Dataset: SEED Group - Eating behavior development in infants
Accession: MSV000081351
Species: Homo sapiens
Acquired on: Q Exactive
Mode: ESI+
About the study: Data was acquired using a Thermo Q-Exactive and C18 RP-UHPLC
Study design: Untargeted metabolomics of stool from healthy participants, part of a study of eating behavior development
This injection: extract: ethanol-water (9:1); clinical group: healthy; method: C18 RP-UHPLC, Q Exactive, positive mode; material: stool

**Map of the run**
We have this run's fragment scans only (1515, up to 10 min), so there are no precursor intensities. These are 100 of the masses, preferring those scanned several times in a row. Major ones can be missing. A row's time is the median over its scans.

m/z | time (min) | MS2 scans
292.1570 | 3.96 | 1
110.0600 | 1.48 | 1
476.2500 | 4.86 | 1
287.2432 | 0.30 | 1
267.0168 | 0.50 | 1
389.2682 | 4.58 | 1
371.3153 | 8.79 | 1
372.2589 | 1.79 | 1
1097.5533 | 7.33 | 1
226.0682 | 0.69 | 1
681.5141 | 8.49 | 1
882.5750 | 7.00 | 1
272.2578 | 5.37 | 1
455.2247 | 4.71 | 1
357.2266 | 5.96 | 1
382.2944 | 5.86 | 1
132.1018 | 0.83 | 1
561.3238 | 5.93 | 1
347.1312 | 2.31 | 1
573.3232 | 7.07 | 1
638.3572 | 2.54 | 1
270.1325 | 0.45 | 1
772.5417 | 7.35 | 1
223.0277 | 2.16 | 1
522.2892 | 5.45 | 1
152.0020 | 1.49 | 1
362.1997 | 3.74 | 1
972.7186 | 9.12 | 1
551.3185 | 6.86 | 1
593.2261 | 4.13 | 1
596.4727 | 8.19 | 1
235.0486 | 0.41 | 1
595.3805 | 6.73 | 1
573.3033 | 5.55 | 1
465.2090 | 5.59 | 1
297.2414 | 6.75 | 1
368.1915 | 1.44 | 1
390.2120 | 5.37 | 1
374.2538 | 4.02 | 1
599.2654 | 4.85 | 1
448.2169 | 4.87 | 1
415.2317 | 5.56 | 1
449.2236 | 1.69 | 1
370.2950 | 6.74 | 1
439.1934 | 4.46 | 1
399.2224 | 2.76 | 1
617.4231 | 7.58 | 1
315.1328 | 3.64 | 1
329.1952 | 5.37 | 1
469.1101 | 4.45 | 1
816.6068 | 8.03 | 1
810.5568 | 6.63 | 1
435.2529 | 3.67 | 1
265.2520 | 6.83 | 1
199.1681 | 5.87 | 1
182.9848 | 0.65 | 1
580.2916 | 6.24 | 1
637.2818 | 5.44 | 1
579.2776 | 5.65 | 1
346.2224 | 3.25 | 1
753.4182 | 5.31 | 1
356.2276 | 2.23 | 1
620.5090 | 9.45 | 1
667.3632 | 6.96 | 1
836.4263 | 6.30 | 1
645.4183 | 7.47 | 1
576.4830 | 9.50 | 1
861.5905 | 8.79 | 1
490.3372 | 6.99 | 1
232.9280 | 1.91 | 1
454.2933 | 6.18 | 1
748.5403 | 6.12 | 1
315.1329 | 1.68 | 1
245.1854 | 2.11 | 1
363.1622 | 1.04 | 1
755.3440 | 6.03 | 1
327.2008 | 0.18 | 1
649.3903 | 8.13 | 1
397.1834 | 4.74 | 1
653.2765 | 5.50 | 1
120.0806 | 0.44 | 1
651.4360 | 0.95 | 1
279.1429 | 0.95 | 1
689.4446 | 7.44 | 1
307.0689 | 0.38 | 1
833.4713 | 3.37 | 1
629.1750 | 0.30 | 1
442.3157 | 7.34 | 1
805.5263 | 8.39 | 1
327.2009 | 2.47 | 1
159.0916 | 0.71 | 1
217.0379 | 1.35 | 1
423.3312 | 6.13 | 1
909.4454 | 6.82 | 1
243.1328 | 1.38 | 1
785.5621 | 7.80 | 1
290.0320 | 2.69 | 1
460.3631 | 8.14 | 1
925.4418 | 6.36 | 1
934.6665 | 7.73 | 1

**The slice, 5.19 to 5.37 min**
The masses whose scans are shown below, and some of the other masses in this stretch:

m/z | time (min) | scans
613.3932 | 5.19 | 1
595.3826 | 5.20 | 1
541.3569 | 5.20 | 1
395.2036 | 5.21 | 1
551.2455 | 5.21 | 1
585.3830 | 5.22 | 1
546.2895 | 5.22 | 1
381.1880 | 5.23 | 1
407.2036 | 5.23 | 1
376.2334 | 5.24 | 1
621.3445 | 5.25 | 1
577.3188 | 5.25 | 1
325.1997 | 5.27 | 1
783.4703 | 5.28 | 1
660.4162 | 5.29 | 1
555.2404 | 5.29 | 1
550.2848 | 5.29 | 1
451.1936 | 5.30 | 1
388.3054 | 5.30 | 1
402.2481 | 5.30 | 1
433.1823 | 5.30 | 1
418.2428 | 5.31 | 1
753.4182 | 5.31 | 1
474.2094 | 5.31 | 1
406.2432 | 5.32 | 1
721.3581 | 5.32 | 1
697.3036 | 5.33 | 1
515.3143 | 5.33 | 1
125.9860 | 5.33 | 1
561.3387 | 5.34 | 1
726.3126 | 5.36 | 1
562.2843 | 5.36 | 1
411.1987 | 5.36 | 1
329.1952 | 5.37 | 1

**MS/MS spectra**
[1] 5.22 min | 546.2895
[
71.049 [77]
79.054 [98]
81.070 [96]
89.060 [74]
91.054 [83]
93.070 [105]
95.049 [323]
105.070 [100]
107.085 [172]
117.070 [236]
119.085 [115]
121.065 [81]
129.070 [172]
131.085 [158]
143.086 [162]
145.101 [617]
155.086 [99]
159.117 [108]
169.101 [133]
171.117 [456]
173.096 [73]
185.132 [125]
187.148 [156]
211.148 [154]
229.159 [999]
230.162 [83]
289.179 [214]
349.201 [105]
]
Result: Likely formula C26H40O11 ([M+NH4]+, ion C26H44NO11+).
Fragment ions: 71.049: C4H7O+; 79.054: C6H7+; 81.070: C6H9+; 89.060: C4H9O2+; 91.054: C7H7+; 93.070: C7H9+; 95.049: C6H7O+; 105.070: C8H9+; 107.085: C8H11+; 117.070: C9H9+; 119.085: C9H11+; 121.065: C8H9O+; 129.070: C10H9+; 131.085: C10H11+; 143.086: C11H11+; 145.101: C11H13+; 155.086: C12H11+; 159.117: C12H15+; 169.101: C13H13+; 171.117: C13H15+; 173.096: C12H13O+; 185.132: C14H17+; 187.148: C14H19+; 211.148: C16H19+; 229.159: C16H21O+; 289.179: C18H25O3+; 349.201: C20H29O5+

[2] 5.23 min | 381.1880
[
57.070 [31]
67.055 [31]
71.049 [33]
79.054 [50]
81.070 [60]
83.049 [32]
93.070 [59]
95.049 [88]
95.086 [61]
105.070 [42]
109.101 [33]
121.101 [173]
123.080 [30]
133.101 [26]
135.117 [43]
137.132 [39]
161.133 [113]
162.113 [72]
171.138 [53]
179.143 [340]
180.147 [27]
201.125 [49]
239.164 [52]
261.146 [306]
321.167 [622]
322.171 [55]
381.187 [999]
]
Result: Likely formula C18H30O7 ([M+Na]+, ion C18H30NaO7+).
Fragment ions: 57.070: C4H9+; 67.055: C5H7+; 71.049: C4H7O+; 79.054: C6H7+; 81.070: C6H9+; 83.049: C5H7O+; 93.070: C7H9+; 95.049: C6H7O+; 95.086: C7H11+; 105.070: C8H9+; 109.101: C8H13+; 121.101: C9H13+; 123.080: C8H11O+; 135.117: C10H15+; 137.132: C10H17+; 161.133: C12H17+; 171.138: C10H19O2+; 179.143: C12H19O+; 201.125: C12H18NaO+; 239.164: C14H23O3+; 261.146: C14H22NaO3+; 321.167: C16H26NaO5+ (C2H4O2 lost); 381.187: precursor

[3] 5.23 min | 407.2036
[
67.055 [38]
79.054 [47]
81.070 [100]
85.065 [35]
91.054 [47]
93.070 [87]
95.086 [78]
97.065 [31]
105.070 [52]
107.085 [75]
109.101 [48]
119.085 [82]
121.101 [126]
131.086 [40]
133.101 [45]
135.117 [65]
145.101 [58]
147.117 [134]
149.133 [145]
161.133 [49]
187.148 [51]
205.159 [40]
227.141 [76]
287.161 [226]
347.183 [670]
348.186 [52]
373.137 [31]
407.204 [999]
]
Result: Likely formula C20H32O7 ([M+Na]+, ion C20H32NaO7+).
Fragment ions: 67.055: C5H7+; 79.054: C6H7+; 81.070: C6H9+; 85.065: C5H9O+; 91.054: C7H7+; 93.070: C7H9+; 95.086: C7H11+; 97.065: C6H9O+; 105.070: C8H9+; 107.085: C8H11+; 109.101: C8H13+; 119.085: C9H11+; 121.101: C9H13+; 131.086: C10H11+; 135.117: C10H15+; 145.101: C11H13+; 147.117: C11H15+; 149.133: C11H17+; 161.133: C12H17+; 187.148: C14H19+; 205.159: C14H21O+; 227.141: C14H20NaO+; 287.161: C16H24NaO3+; 347.183: C18H28NaO5+ (C2H4O2 lost); 407.204: precursor

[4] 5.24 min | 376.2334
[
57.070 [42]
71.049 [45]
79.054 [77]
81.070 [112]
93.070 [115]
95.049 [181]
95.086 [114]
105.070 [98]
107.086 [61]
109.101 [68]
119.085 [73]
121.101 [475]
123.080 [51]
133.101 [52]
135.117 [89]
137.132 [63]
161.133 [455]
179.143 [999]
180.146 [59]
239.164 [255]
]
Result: Appears at about the same time as scan 2, and together they fit one molecule, C18H30O7, as [M+Na]+ there and [M+NH4]+ here. So this ion is probably C18H34NO7+.
Fragment ions: 57.070: C4H9+; 71.049: C4H7O+; 79.054: C6H7+; 81.070: C6H9+; 93.070: C7H9+; 95.049: C6H7O+; 95.086: C7H11+; 105.070: C8H9+; 107.086: C8H11+; 109.101: C8H13+; 119.085: C9H11+; 121.101: C9H13+; 123.080: C8H11O+; 135.117: C10H15+; 137.132: C10H17+; 161.133: C12H17+; 179.143: C12H19O+; 239.164: C14H23O3+

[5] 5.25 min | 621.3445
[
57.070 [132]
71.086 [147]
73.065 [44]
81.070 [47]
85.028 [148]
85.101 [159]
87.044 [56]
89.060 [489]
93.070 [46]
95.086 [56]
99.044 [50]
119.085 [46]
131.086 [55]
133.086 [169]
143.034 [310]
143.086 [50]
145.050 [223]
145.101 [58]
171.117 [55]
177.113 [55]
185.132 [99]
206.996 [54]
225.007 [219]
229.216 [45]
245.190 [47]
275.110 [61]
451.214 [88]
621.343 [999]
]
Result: Likely formula C28H54O13 ([M+Na]+, ion C28H54NaO13+). This scan alone may not settle the call.
Ranked candidates for C28H54O13 [M+Na]+: CCCCCCCC(=O)OCCOCCOCCOCCOCCOCCOCCOCCOCCOCC(=O)O (39%); CCCCC(CC)C(=O)OCCOCCOCCOCCOCCOCCOCCOCCOCCOCC(=O)O (6%); other (55%)
Fragment ions: 57.070: C4H9+; 71.086: C5H11+; 73.065: C4H9O+; 81.070: C6H9+; 85.028: C4H5O2+; 85.101: C6H13+; 87.044: C4H7O2+; 89.060: C4H9O2+; 93.070: C7H9+; 95.086: C7H11+; 99.044: C5H7O2+; 119.085: C9H11+; 131.086: C10H11+; 143.034: C6H7O4+; 143.086: C11H11+; 145.050: C6H9O4+; 145.101: C11H13+; 171.117: C13H15+; 177.113: C8H17O4+; 185.132: C14H17+; 229.216: C14H29O2+; 245.190: C17H25O+; 275.110: C10H20NaO7+; 451.214: C18H36NaO11+; 621.343: precursor

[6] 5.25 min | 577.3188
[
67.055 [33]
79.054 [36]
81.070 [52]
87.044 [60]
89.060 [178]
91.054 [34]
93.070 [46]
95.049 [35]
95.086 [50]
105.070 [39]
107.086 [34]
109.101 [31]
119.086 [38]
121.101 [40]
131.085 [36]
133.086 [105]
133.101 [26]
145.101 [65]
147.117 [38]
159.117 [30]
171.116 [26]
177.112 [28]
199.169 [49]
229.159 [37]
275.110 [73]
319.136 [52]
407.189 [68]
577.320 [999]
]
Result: Best ion formula, uncertain: C26H50NaO12+. This scan alone may not settle the call.
Ranked candidates for C26H50O12 [M+Na]+: CCCCCCCC(=O)OCCOCCOCCOCCOCCOCCOCCOCCOCC(=O)O (21%); CCCCC(CC)C(=O)OCCOCCOCCOCCOCCOCCOCCOCCOCC(=O)O (12%); other (67%)
Fragment ions: 67.055: C5H7+; 79.054: C6H7+; 81.070: C6H9+; 87.044: C4H7O2+; 89.060: C4H9O2+; 91.054: C7H7+; 93.070: C7H9+; 95.049: C6H7O+; 95.086: C7H11+; 105.070: C8H9+; 107.086: C8H11+; 109.101: C8H13+; 119.086: C9H11+; 121.101: C9H13+; 131.085: C10H11+; 145.101: C11H13+; 147.117: C11H15+; 159.117: C12H15+; 171.116: C13H15+; 177.112: C8H17O4+; 199.169: C12H23O2+; 229.159: C16H21O+; 275.110: C10H20NaO7+; 319.136: C12H24NaO8+; 407.189: C16H32NaO10+; 577.320: precursor

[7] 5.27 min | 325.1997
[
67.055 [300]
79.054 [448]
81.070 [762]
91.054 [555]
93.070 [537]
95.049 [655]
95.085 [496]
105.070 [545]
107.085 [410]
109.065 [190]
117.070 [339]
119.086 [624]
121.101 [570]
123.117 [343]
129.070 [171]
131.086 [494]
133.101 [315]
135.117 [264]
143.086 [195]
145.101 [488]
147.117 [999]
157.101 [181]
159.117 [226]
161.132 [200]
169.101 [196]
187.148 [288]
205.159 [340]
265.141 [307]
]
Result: Best ion formula, uncertain: C16H30NaO5+. This scan alone may not settle the call.
Fragment ions: 67.055: C5H7+; 79.054: C6H7+; 81.070: C6H9+; 91.054: C7H7+; 93.070: C7H9+; 95.049: C6H7O+; 95.085: C7H11+; 105.070: C8H9+; 107.085: C8H11+; 109.065: C7H9O+; 117.070: C9H9+; 119.086: C9H11+; 121.101: C9H13+; 123.117: C9H15+; 129.070: C10H9+; 131.086: C10H11+; 135.117: C10H15+; 143.086: C11H11+; 145.101: C11H13+; 147.117: C11H15+; 157.101: C12H13+; 159.117: C12H15+; 161.132: C12H17+; 169.101: C13H13+; 187.148: C14H19+; 205.159: C14H21O+; 265.141: C13H22NaO4+ (C3H8O lost)

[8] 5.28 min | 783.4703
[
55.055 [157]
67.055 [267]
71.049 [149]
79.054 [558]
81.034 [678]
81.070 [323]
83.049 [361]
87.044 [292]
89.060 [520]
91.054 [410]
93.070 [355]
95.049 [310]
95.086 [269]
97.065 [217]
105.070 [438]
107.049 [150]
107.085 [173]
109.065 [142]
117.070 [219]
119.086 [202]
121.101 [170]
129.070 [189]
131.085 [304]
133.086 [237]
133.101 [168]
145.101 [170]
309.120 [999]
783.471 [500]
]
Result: Best ion formula, uncertain: C36H72NaO16+. Another ion of the same compound would help confirm this.
Fragment ions: 55.055: C4H7+; 67.055: C5H7+; 71.049: C4H7O+; 79.054: C6H7+; 81.034: C5H5O+; 81.070: C6H9+; 83.049: C5H7O+; 87.044: C4H7O2+; 89.060: C4H9O2+; 91.054: C7H7+; 93.070: C7H9+; 95.049: C6H7O+; 95.086: C7H11+; 97.065: C6H9O+; 105.070: C8H9+; 107.049: C7H7O+; 107.085: C8H11+; 109.065: C7H9O+; 117.070: C9H9+; 119.086: C9H11+; 121.101: C9H13+; 129.070: C10H9+; 131.085: C10H11+; 145.101: C11H13+; 783.471: precursor

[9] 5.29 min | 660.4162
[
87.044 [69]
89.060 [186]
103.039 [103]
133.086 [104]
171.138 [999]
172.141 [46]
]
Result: [M+NH4]+ of C30H58O14, probably CCCCCCCC(=O)OCCOCCOCCOCCOCCOCCOCCOCCOCCOCCOCC(=O)O.
Ranked candidates for C30H58O14 [M+NH4]+: CCCCCCCC(=O)OCCOCCOCCOCCOCCOCCOCCOCCOCCOCCOCC(=O)O (71%); other (29%)
Fragment ions: 87.044: C4H7O2+; 89.060: C4H9O2+; 103.039: C4H7O3+ (*CCOCC(=O)O); 171.138: C10H19O2+ (*CCOC(=O)CCCCCCC)

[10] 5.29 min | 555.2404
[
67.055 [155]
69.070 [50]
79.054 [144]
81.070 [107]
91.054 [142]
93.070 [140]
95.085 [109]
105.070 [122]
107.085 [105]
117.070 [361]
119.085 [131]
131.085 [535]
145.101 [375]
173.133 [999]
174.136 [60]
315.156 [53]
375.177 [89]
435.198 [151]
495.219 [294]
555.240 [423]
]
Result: Likely formula C25H40O12 ([M+Na]+, ion C25H40NaO12+). Another ion of the same compound would help confirm this.
Fragment ions: 67.055: C5H7+; 69.070: C5H9+; 79.054: C6H7+; 81.070: C6H9+; 91.054: C7H7+; 93.070: C7H9+; 95.085: C7H11+; 105.070: C8H9+; 107.085: C8H11+; 117.070: C9H9+; 119.085: C9H11+; 131.085: C10H11+; 145.101: C11H13+; 173.133: C13H17+; 315.156: C17H24NaO4+; 375.177: C19H28NaO6+; 435.198: C21H32NaO8+; 495.219: C23H36NaO10+ (C2H4O2 lost); 555.240: precursor

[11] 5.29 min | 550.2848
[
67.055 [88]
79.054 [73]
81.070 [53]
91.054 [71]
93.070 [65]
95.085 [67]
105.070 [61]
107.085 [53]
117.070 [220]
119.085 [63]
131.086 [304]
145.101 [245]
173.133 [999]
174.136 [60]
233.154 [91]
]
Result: Appears at about the same time as scan 10, and the two masses fit one molecule, C25H40O12, as [M+Na]+ there and [M+NH4]+ here. That would make the ion C25H44NO12+.
Fragment ions: 67.055: C5H7+; 79.054: C6H7+; 81.070: C6H9+; 91.054: C7H7+; 93.070: C7H9+; 95.085: C7H11+; 105.070: C8H9+; 107.085: C8H11+; 117.070: C9H9+; 119.085: C9H11+; 131.086: C10H11+; 145.101: C11H13+; 173.133: C13H17+; 233.154: C15H21O2+

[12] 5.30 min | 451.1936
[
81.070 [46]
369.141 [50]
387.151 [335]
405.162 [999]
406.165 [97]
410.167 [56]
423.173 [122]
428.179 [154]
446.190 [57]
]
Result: Best ion formula, uncertain: C21H32NaO9+. Another ion of the same compound would help confirm this. Some main peaks are unassigned, so the spectrum may be mixed.

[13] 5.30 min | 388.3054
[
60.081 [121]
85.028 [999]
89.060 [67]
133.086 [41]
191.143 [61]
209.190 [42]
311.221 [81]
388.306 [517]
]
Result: Level 3: CAR 14:0;O | C21H41NO5 | [M+H]+.
Fragment ions: 60.081: C3H10N+; 85.028: C4H5O2+; 191.143: C13H19O+; 209.190: C14H25O+; 311.221: C18H31O4+; 388.306: precursor

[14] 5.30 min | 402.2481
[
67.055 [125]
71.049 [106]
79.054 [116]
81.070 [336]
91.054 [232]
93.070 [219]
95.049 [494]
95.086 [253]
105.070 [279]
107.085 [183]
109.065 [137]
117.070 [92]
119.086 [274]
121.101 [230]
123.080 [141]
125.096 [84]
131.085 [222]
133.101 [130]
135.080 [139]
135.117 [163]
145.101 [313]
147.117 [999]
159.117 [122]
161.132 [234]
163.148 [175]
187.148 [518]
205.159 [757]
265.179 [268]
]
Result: Appears at about the same time as scan 3, and together they fit one molecule, C20H32O7, as [M+Na]+ there and [M+NH4]+ here. The ion is then C20H36NO7+.
Fragment ions: 67.055: C5H7+; 71.049: C4H7O+; 79.054: C6H7+; 81.070: C6H9+; 91.054: C7H7+; 93.070: C7H9+; 95.049: C6H7O+; 95.086: C7H11+; 105.070: C8H9+; 107.085: C8H11+; 109.065: C7H9O+; 117.070: C9H9+; 119.086: C9H11+; 121.101: C9H13+; 123.080: C8H11O+; 125.096: C8H13O+; 131.085: C10H11+; 135.080: C9H11O+; 135.117: C10H15+; 145.101: C11H13+; 147.117: C11H15+; 159.117: C12H15+; 161.132: C12H17+; 163.148: C12H19+; 187.148: C14H19+; 205.159: C14H21O+; 265.179: C16H25O3+

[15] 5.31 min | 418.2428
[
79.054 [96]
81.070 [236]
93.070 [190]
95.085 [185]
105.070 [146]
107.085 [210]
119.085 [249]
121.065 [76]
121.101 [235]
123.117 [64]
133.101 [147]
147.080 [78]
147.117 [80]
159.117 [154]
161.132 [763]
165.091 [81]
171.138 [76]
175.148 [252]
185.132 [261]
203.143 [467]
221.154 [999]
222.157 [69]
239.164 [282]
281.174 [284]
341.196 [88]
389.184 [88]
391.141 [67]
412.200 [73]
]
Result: Likely formula C20H32O8 ([M+NH4]+, ion C20H36NO8+).
Fragment ions: 79.054: C6H7+; 81.070: C6H9+; 93.070: C7H9+; 95.085: C7H11+; 105.070: C8H9+; 107.085: C8H11+; 119.085: C9H11+; 121.065: C8H9O+; 121.101: C9H13+; 123.117: C9H15+; 147.080: C10H11O+; 147.117: C11H15+; 159.117: C12H15+; 161.132: C12H17+; 165.091: C10H13O2+; 171.138: C10H19O2+; 175.148: C13H19+; 185.132: C14H17+; 203.143: C14H19O+; 221.154: C14H21O2+; 239.164: C14H23O3+; 281.174: C16H25O4+; 341.196: C18H29O6+ (C2H7NO2 lost)

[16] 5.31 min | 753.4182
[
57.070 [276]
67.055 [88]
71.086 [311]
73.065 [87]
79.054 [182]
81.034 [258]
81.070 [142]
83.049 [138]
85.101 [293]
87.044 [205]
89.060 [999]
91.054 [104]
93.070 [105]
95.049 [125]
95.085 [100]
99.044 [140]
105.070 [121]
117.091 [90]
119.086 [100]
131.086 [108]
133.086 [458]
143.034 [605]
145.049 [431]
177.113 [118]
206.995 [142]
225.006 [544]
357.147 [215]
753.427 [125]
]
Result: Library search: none. Formula: undetermined. Low-mass fragments fit 145.049 C6H9O4+, 143.034 C6H7O4+, 131.086 C10H11+, 119.086 C9H11+, 117.091 C6H13O2+, 105.070 C8H9+, 99.044 C5H7O2+, 95.085 C7H11+, 95.049 C6H7O+, 93.070 C7H9+, 91.054 C7H7+, 89.060 C4H9O2+, 87.044 C4H7O2+, 85.101 C6H13+, 83.049 C5H7O+, 81.070 C6H9+, 81.034 C5H5O+, 79.054 C6H7+, 73.065 C4H9O+, 71.086 C5H11+, 67.055 C5H7+, 57.070 C4H9+. Often a marker: 89.060 (polyethylene glycol unit); isomers are possible.

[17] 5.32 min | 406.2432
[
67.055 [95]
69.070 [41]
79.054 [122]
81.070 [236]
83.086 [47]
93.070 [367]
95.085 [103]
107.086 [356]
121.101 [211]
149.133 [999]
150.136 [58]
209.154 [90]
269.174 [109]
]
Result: Likely formula C19H32O8 ([M+NH4]+, ion C19H36NO8+).
Fragment ions: 67.055: C5H7+; 69.070: C5H9+; 79.054: C6H7+; 81.070: C6H9+; 83.086: C6H11+; 93.070: C7H9+; 95.085: C7H11+; 107.086: C8H11+; 121.101: C9H13+; 149.133: C11H17+; 209.154: C13H21O2+; 269.174: C15H25O4+

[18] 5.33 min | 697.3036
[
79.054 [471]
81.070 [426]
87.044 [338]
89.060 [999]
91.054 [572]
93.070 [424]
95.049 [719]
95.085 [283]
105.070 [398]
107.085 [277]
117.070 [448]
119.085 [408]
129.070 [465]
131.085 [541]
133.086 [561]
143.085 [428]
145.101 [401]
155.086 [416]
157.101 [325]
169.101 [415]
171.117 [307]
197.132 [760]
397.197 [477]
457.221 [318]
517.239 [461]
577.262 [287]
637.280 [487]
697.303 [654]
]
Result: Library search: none. Tentative formulas, best first: C27H54O18P+ 0.27; C29H49N2O17+ 0.13; C32H50NaO15+ 0.13. Neutral losses: C6H12O6 to 517.239. Low-mass fragments fit 171.117 C13H15+, 169.101 C13H13+, 157.101 C12H13+, 155.086 C12H11+, 145.101 C11H13+, 143.085 C11H11+, 131.085 C10H11+, 129.070 C10H9+, 119.085 C9H11+, 117.070 C9H9+, 107.085 C8H11+, 105.070 C8H9+, 95.085 C7H11+, 95.049 C6H7O+, 93.070 C7H9+, 91.054 C7H7+, 89.060 C4H9O2+, 87.044 C4H7O2+, 81.070 C6H9+, 79.054 C6H7+. Often a marker: 91.054 (benzyl or tropylium), 89.060 (polyethylene glycol unit); isomers are possible.

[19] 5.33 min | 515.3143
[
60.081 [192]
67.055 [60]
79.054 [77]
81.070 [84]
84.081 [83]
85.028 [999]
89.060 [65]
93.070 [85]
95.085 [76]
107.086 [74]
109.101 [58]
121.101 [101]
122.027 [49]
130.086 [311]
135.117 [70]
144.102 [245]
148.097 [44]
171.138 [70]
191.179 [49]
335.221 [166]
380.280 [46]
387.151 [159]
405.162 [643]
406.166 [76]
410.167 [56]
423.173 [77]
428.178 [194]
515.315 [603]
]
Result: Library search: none. Formula: undetermined. Low-mass fragments fit 171.138 C10H19O2+, 144.102 C7H14NO2+, 135.117 C10H15+, 130.086 C6H12NO2+, 121.101 C9H13+, 109.101 C8H13+, 107.086 C8H11+, 95.085 C7H11+, 93.070 C7H9+, 89.060 C4H9O2+, 85.028 C4H5O2+, 84.081 C5H10N+, 81.070 C6H9+, 79.054 C6H7+, 67.055 C5H7+, 60.081 C3H10N+. Often a marker: 85.028 (the acylcarnitine marker); isomers are possible.

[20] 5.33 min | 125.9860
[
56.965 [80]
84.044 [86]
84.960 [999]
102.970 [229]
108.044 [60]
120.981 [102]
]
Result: Likely calcium adduct ion: CaC3H4NO2+.

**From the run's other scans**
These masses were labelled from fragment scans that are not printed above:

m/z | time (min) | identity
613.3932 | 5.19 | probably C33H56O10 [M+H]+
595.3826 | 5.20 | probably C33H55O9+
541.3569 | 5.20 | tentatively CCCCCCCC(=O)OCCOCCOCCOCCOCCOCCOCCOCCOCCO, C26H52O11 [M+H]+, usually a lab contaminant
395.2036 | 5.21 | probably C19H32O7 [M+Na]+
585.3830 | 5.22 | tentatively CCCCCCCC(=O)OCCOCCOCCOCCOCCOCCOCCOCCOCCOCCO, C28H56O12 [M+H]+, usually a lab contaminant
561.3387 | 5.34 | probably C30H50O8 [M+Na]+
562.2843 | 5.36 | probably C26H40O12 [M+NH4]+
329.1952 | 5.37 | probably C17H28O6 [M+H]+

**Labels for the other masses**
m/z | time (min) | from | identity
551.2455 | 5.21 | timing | probably [M+Na]+ of the molecule that gives 546.2895 (C26H40O11)
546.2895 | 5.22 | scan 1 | probably C26H40O11 [M+NH4]+
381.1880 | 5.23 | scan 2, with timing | probably [M+Na]+ of the molecule that gives 376.2334 (C18H30O7)
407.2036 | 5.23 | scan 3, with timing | probably [M+Na]+ of the molecule that gives 402.2481 (C20H32O7)
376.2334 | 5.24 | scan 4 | probably C18H30O7 [M+NH4]+
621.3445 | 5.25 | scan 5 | probably C28H54O13 [M+Na]+
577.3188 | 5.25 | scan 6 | tentatively C26H50NaO12+
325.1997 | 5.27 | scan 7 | tentatively C16H30NaO5+
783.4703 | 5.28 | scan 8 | tentatively C36H72NaO16+
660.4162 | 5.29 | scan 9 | likely CCCCCCCC(=O)OCCOCCOCCOCCOCCOCCOCCOCCOCCOCCOCC(=O)O, C30H58O14 [M+NH4]+, usually a lab contaminant
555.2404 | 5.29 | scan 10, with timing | probably [M+Na]+ of the molecule that gives 550.2848 (C25H40O12)
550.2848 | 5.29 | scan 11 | probably C25H40O12 [M+NH4]+
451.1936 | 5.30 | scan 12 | tentatively C21H32NaO9+ (the spectrum may be mixed)
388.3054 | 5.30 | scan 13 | CAR 14:0;O, C21H41NO5 [M+H]+
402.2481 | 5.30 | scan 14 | probably C20H32O7 [M+NH4]+
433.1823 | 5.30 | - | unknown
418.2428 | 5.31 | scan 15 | probably C20H32O8 [M+NH4]+
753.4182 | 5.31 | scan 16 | unknown
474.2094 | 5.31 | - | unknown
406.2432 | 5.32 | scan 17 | probably C19H32O8 [M+NH4]+
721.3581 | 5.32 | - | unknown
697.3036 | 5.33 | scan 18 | unknown
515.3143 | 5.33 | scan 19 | unknown
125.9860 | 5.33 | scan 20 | probably a calcium adduct ion
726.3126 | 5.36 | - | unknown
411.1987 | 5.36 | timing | probably [M+Na]+ of the molecule that gives 406.2432 (C19H32O8)

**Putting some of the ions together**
- At 5.22 min, 2 masses probably come from one molecule, C26H40O11: 546.2895 [M+NH4]+ and 551.2455 [M+Na]+.
- At 5.24 min, 2 masses probably come from one molecule, C18H30O7: 376.2334 [M+NH4]+ and 381.1880 [M+Na]+.
- At 5.29 min, 2 masses probably come from one molecule, C25H40O12: 550.2848 [M+NH4]+ and 555.2404 [M+Na]+.
- At 5.30 min, 2 masses probably come from one molecule, C20H32O7: 402.2481 [M+NH4]+ and 407.2036 [M+Na]+.
- At 5.32 min, 2 masses probably come from one molecule, C19H32O8: 406.2432 [M+NH4]+ and 411.1987 [M+Na]+.